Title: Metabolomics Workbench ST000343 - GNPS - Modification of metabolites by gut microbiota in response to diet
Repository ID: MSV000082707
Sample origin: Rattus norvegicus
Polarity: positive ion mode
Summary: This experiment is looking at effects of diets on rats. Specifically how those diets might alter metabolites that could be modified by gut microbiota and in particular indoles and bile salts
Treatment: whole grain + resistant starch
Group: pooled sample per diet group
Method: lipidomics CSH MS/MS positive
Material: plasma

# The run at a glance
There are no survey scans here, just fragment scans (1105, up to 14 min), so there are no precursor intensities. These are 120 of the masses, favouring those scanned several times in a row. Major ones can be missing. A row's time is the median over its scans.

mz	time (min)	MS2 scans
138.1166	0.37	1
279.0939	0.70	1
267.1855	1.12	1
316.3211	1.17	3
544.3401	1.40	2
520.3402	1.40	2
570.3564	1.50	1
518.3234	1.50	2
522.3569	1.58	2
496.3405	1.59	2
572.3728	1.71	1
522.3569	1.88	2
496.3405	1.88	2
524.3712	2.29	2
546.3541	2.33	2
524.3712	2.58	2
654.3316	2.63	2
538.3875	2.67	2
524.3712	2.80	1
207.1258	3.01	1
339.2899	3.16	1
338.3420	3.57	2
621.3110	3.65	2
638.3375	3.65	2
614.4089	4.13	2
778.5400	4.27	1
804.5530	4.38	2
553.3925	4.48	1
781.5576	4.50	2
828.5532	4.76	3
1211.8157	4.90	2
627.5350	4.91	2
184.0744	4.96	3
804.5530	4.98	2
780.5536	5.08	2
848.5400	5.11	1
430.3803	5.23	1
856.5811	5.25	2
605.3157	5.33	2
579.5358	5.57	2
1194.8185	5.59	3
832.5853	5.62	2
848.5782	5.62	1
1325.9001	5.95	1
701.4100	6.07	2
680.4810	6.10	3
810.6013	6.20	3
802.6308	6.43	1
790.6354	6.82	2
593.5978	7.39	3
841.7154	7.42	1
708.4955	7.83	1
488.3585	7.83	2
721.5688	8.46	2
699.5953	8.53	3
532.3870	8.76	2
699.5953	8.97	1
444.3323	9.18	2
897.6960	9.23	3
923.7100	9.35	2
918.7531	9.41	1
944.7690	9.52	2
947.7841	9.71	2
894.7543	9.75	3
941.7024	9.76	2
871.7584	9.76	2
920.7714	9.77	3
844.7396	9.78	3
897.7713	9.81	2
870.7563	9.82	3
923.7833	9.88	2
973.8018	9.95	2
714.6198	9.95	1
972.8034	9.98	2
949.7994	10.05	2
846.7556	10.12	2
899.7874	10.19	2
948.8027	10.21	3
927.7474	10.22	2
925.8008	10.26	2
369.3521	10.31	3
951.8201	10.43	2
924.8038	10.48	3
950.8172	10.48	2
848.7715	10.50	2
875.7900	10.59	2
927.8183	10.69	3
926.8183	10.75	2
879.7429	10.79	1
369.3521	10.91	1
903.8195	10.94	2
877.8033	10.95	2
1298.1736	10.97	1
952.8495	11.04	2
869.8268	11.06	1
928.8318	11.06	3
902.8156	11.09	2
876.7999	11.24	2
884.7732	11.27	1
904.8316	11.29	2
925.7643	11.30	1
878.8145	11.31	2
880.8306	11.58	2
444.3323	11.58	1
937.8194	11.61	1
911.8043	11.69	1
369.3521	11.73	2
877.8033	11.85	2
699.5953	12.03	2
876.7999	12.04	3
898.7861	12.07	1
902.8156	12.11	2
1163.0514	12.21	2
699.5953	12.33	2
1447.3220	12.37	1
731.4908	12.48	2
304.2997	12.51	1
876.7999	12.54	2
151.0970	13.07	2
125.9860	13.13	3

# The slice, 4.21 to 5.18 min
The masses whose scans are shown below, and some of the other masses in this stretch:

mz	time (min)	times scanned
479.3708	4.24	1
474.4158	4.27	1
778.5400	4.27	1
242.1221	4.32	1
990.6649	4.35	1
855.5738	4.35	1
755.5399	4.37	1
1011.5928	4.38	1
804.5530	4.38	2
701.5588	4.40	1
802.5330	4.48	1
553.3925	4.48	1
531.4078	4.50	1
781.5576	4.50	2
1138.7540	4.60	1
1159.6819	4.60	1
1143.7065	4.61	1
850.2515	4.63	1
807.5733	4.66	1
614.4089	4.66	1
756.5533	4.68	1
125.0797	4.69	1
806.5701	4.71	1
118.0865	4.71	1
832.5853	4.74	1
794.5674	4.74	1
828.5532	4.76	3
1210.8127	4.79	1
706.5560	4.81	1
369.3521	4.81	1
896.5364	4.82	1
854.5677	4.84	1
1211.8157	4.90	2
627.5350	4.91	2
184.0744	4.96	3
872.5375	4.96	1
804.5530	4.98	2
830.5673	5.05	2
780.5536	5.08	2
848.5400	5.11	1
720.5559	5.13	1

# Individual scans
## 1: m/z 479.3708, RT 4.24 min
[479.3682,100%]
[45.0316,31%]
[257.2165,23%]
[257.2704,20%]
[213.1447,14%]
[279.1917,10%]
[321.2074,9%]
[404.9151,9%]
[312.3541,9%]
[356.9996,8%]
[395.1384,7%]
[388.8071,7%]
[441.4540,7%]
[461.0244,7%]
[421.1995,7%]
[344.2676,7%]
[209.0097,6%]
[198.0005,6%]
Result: The ion is C27H52NaO5+. This ion alone may not settle the call.

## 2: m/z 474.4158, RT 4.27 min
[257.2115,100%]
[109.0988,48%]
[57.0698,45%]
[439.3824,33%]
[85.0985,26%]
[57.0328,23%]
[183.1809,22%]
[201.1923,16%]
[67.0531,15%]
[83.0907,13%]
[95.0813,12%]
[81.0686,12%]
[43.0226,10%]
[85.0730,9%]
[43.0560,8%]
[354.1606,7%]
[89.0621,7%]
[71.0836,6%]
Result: The ion is C27H56NO5+.

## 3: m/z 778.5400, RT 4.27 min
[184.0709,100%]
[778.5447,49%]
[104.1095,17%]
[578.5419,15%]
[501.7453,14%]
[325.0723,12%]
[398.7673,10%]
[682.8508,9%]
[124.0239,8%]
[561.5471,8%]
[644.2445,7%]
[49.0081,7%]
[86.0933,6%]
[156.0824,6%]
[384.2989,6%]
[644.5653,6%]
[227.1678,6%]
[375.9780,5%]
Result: The ion is C44H77NO8P+.

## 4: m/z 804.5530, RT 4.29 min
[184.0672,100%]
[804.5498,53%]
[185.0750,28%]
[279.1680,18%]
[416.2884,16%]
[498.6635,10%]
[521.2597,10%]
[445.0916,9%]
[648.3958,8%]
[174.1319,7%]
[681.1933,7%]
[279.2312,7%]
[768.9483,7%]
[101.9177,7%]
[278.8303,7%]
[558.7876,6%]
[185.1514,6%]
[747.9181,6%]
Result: Tentative composition C46H79NO8P+. Some main peaks are unassigned, so the spectrum may be mixed.

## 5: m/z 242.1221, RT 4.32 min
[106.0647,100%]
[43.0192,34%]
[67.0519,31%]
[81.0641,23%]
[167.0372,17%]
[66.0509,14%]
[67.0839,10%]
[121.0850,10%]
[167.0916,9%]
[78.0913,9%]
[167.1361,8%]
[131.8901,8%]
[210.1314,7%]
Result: Formula: undetermined. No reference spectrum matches.

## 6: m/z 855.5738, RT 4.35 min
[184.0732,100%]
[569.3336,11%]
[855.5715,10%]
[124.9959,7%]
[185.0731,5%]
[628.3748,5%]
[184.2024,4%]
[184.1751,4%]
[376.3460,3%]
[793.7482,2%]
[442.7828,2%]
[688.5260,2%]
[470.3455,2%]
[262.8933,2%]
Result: Tentative composition C50H81NO8P+. What was isolated is the M+1 isotope of that ion. (p = 0.66)

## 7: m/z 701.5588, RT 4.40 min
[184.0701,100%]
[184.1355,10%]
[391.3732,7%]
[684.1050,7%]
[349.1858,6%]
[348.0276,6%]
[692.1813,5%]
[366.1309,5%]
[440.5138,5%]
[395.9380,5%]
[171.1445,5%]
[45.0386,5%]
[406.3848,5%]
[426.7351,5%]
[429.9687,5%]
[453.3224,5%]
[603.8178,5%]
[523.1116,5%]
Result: The ion is C39H78N2O6P+.

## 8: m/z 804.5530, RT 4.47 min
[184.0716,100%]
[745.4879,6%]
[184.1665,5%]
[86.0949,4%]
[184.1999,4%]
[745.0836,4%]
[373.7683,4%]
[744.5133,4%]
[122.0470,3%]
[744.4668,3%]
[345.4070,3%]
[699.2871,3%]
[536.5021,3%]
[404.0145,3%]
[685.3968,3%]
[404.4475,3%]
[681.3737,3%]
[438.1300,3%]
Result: Lipid: PC 38:7 (C46H78NO8P, [M+H]+).

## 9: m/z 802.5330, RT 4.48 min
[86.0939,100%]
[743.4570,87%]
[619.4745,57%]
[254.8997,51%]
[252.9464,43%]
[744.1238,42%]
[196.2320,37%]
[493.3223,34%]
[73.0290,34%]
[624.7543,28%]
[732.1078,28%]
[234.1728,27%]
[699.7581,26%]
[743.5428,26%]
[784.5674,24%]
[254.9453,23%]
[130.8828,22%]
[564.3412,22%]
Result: Precursor loses C3H9N to 743.4570. Tentative composition C44H78NNaO8P+. This spectrum alone may not be enough to confirm it.

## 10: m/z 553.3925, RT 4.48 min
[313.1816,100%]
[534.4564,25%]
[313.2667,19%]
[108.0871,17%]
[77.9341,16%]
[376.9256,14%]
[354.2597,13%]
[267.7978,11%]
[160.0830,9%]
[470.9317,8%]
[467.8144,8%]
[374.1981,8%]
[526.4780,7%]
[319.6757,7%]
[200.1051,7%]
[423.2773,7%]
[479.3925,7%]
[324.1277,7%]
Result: Tentative composition C30H58NaO5S+. This ion alone may not settle the call.

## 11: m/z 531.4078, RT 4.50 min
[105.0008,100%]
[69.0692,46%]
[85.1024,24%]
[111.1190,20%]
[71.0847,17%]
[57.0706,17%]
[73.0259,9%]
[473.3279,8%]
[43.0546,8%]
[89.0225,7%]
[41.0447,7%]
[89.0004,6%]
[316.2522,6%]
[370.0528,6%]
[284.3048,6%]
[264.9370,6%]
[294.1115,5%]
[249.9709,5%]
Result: Peaks explained: 105.0008 C3H5O2S+, 71.0847 C5H11+, 69.0692 C5H9+, 57.0706 C4H9+. Ion C30H59O5S+, likely [M+H]+ of C30H58O5S; structure open. (p = 0.82).
Structure candidates for C30H58O5S [M+H]+, most likely first: Didodecyl 3,3'-sulphinylbispropionate, CCCCCCCCCCCCOC(=O)CC[S+]([O-])CCC(=O)OCCCCCCCCCCCC (0.38); not listed (0.62)

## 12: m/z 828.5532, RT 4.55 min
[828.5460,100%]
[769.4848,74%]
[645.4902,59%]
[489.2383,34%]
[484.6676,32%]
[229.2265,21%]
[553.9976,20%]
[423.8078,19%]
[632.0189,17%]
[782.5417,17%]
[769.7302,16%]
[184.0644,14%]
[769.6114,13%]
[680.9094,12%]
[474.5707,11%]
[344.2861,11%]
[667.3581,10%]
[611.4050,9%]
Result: Tentative composition C46H80NNaO8P+. A better scan would help confirm this.

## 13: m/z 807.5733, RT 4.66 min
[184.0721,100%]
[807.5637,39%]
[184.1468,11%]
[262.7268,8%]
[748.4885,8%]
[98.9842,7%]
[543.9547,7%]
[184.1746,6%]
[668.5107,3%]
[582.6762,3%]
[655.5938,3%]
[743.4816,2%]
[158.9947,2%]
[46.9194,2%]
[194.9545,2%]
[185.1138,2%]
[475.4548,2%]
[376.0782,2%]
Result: Tentatively the lipid PC 38:6 (C46H80NO8P, [M+H]+). What was isolated is the M+1 isotope of that ion. (p = 0.69)

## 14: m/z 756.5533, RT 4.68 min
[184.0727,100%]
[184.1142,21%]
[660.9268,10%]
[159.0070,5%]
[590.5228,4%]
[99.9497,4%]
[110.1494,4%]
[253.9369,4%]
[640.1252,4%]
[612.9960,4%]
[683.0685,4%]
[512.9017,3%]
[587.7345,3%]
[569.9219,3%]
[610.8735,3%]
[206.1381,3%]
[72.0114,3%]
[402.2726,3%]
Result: phosphatidylcholine; PC 34:3; C42H78NO8P; [M+H]+. Only the total of carbons and double bonds is known.

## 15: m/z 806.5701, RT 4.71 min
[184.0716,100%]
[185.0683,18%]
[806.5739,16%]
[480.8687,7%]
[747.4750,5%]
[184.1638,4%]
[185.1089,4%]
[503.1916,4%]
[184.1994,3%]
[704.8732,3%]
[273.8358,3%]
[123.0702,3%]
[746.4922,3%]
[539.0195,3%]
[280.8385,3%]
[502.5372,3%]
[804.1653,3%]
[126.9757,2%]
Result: Fragments are those of a phosphatidylcholine. Mass fits PC 38:6, C46H80NO8P, as [M+H]+. Sum composition; the individual chains are not resolved.

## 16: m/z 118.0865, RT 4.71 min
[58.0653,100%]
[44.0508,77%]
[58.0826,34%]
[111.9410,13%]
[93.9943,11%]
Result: Precursor loses C2H4O2 to 58.0653. The ion is C5H12NO2+.

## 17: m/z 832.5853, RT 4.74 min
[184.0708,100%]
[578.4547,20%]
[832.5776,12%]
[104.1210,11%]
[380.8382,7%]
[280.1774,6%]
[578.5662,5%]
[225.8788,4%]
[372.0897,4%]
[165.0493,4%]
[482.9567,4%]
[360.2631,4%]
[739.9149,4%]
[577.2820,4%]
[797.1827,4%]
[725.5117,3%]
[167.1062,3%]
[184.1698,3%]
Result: Tentative composition C48H83NO8P+.

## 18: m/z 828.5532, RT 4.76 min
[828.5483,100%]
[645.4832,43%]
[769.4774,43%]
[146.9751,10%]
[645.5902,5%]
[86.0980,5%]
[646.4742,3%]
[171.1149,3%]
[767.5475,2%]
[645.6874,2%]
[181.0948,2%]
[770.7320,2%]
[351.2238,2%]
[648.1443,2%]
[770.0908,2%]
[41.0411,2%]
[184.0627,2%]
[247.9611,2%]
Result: Comes out with scan 15, and together they fit one molecule, C46H80NO8P, as [M+H]+ there and [M+Na]+ here. Precursor loses C3H9N to 769.4774. Fragment formulas: 769.4774 C43H71NaO8P+, 646.4742 C33H70NNaO7P+, 645.5902 C44H78NaO+. Tentatively the lipid PC 38:6 (C46H80NO8P, [M+Na]+). (p = 0.65)

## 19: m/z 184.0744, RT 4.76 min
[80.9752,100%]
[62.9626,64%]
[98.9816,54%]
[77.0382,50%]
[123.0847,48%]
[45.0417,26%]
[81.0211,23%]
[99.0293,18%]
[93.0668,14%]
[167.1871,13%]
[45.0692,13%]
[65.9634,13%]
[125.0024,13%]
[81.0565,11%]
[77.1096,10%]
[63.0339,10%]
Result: Formula: undetermined. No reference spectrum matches.

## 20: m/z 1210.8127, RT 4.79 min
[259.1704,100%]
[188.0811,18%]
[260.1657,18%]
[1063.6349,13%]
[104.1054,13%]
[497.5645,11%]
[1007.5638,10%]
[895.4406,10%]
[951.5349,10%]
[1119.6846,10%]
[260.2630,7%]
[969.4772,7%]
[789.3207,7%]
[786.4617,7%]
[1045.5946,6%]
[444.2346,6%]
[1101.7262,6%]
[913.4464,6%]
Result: Tentative composition C61H109N11NaO12+. (p = 0.52)

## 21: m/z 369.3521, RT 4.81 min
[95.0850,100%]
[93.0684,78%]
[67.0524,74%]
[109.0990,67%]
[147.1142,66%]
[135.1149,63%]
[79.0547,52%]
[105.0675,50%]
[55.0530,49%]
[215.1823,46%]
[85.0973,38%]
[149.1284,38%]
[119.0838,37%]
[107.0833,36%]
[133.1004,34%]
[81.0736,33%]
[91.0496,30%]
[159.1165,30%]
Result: The ion is C27H45+. A better scan would help confirm this. Some main peaks are unassigned, so the spectrum may be mixed.

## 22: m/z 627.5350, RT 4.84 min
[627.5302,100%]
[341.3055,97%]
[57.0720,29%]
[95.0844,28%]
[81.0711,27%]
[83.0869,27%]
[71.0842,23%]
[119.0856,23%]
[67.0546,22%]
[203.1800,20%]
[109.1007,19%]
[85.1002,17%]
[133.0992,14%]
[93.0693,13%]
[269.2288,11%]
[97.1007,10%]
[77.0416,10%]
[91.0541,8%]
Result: Formula: undetermined. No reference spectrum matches.

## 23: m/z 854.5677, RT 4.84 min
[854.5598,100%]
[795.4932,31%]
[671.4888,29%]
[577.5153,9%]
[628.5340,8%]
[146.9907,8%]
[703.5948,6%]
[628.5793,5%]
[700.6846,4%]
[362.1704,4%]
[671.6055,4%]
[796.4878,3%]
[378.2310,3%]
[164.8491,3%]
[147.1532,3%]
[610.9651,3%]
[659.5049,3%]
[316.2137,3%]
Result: Precursor loses C3H9N to 795.4932. Ion C48H82NNaO8P+, likely [M+Na]+ of C48H82NO8P; structure open. (p = 0.75)

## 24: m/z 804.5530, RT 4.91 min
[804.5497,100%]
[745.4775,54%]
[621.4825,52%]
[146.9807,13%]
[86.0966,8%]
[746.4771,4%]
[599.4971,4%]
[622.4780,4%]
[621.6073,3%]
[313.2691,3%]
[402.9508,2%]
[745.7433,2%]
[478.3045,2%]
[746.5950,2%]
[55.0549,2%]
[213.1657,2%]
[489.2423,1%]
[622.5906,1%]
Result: The ion is C44H80NNaO8P+. (p = 0.99)

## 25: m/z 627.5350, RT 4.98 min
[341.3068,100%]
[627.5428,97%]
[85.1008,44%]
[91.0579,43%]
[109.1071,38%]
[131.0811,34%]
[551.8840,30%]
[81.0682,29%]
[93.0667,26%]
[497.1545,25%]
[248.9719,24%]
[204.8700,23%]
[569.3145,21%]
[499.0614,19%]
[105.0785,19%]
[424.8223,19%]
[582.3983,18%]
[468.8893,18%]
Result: Formula: undetermined. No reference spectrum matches.

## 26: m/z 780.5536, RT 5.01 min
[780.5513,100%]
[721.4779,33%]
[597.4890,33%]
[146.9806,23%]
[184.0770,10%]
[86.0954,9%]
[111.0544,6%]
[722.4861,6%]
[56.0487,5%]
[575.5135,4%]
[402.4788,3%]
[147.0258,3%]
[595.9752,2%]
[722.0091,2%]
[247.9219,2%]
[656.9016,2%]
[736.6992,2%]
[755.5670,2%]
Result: Precursor loses C3H9N to 721.4779. Ion C44H79NO8P+, likely [M]+ of C44H79NO8P; structure open. (p = 0.89) Likely class: Glycerophospholipids.

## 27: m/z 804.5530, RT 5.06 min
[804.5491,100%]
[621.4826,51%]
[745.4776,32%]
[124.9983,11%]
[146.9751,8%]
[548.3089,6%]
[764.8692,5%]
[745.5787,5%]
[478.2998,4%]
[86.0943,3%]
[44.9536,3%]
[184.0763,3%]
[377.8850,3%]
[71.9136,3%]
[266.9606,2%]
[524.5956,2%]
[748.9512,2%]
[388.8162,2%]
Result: Precursor loses C3H9N to 745.4776. Ion C44H80NNaO8P+, likely [M+Na]+ of C44H80NO8P; structure open. (p = 0.81) Likely class: Glycerophospholipids.

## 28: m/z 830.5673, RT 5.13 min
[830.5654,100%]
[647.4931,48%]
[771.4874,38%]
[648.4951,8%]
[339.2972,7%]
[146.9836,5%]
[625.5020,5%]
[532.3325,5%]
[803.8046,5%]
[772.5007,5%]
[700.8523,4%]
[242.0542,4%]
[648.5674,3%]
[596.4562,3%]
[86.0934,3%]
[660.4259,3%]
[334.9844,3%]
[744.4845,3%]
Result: Probably PC 38:5, C46H82NO8P, as [M+Na]+.

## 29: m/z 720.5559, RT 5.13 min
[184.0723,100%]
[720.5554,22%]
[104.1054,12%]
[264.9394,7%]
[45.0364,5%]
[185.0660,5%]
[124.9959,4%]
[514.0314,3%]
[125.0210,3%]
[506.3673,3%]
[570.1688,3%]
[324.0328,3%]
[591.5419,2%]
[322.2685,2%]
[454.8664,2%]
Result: Fragments are those of a phosphatidylcholine. Mass fits PC 31:0, C39H78NO8P, as [M+H]+.

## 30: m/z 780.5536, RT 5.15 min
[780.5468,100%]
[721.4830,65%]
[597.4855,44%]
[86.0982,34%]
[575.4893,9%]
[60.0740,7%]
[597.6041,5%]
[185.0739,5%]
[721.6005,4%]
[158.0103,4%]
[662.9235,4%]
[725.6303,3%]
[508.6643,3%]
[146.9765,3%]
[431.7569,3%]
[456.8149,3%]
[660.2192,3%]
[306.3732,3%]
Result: Tentative composition C44H79NO8P+. A better scan would help confirm this.

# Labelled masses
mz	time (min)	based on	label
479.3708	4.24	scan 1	probably C27H52NaO5+
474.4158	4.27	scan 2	probably C27H56NO5+
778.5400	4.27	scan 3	probably C44H77NO8P+
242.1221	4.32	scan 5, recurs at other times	unknown (perhaps background, or a peak's tail)
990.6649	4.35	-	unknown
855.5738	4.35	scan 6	perhaps an isotope peak of C50H81NO8P+
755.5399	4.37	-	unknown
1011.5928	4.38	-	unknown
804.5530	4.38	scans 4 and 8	PC 38:7, C46H78NO8P [M+H]+
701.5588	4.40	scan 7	probably C39H78N2O6P+
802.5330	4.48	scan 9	tentatively C44H78NNaO8P+
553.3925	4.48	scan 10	tentatively C30H58NaO5S+
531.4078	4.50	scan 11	probably C30H58O5S [M+H]+
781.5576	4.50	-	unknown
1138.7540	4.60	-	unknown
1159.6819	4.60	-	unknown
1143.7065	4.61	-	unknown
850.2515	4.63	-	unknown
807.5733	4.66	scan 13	perhaps an isotope peak of C46H81NO8P+
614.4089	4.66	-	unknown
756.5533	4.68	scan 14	PC 34:3, C42H78NO8P [M+H]+
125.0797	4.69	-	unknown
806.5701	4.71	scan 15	PC 38:6, C46H80NO8P [M+H]+
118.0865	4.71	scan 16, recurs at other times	probably C5H12NO2+ (perhaps background, or a peak's tail)
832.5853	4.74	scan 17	tentatively C48H83NO8P+
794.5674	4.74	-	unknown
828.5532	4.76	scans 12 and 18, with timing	probably [M+Na]+ of the molecule that gives 806.5701 (PC 38:6)
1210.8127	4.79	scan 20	tentatively C61H109N11NaO12+
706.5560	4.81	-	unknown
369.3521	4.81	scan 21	probably C27H45+ (the spectrum may be mixed)
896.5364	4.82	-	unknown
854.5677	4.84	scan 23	probably C48H82NO8P [M+Na]+
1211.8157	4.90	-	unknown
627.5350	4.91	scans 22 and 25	unknown
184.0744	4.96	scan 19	unknown
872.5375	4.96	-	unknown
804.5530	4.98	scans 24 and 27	probably C44H80NO8P [M+Na]+
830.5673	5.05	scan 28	likely PC 38:5, C46H82NO8P [M+Na]+
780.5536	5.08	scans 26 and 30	probably C44H79NO8P [M]+
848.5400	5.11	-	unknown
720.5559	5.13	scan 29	PC 31:0, C39H78NO8P [M+H]+

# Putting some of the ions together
- At 4.71 min, 2 masses probably come from one molecule, PC 38:6 (C46H80NO8P): 806.5701 [M+H]+ and 828.5532 [M+Na]+.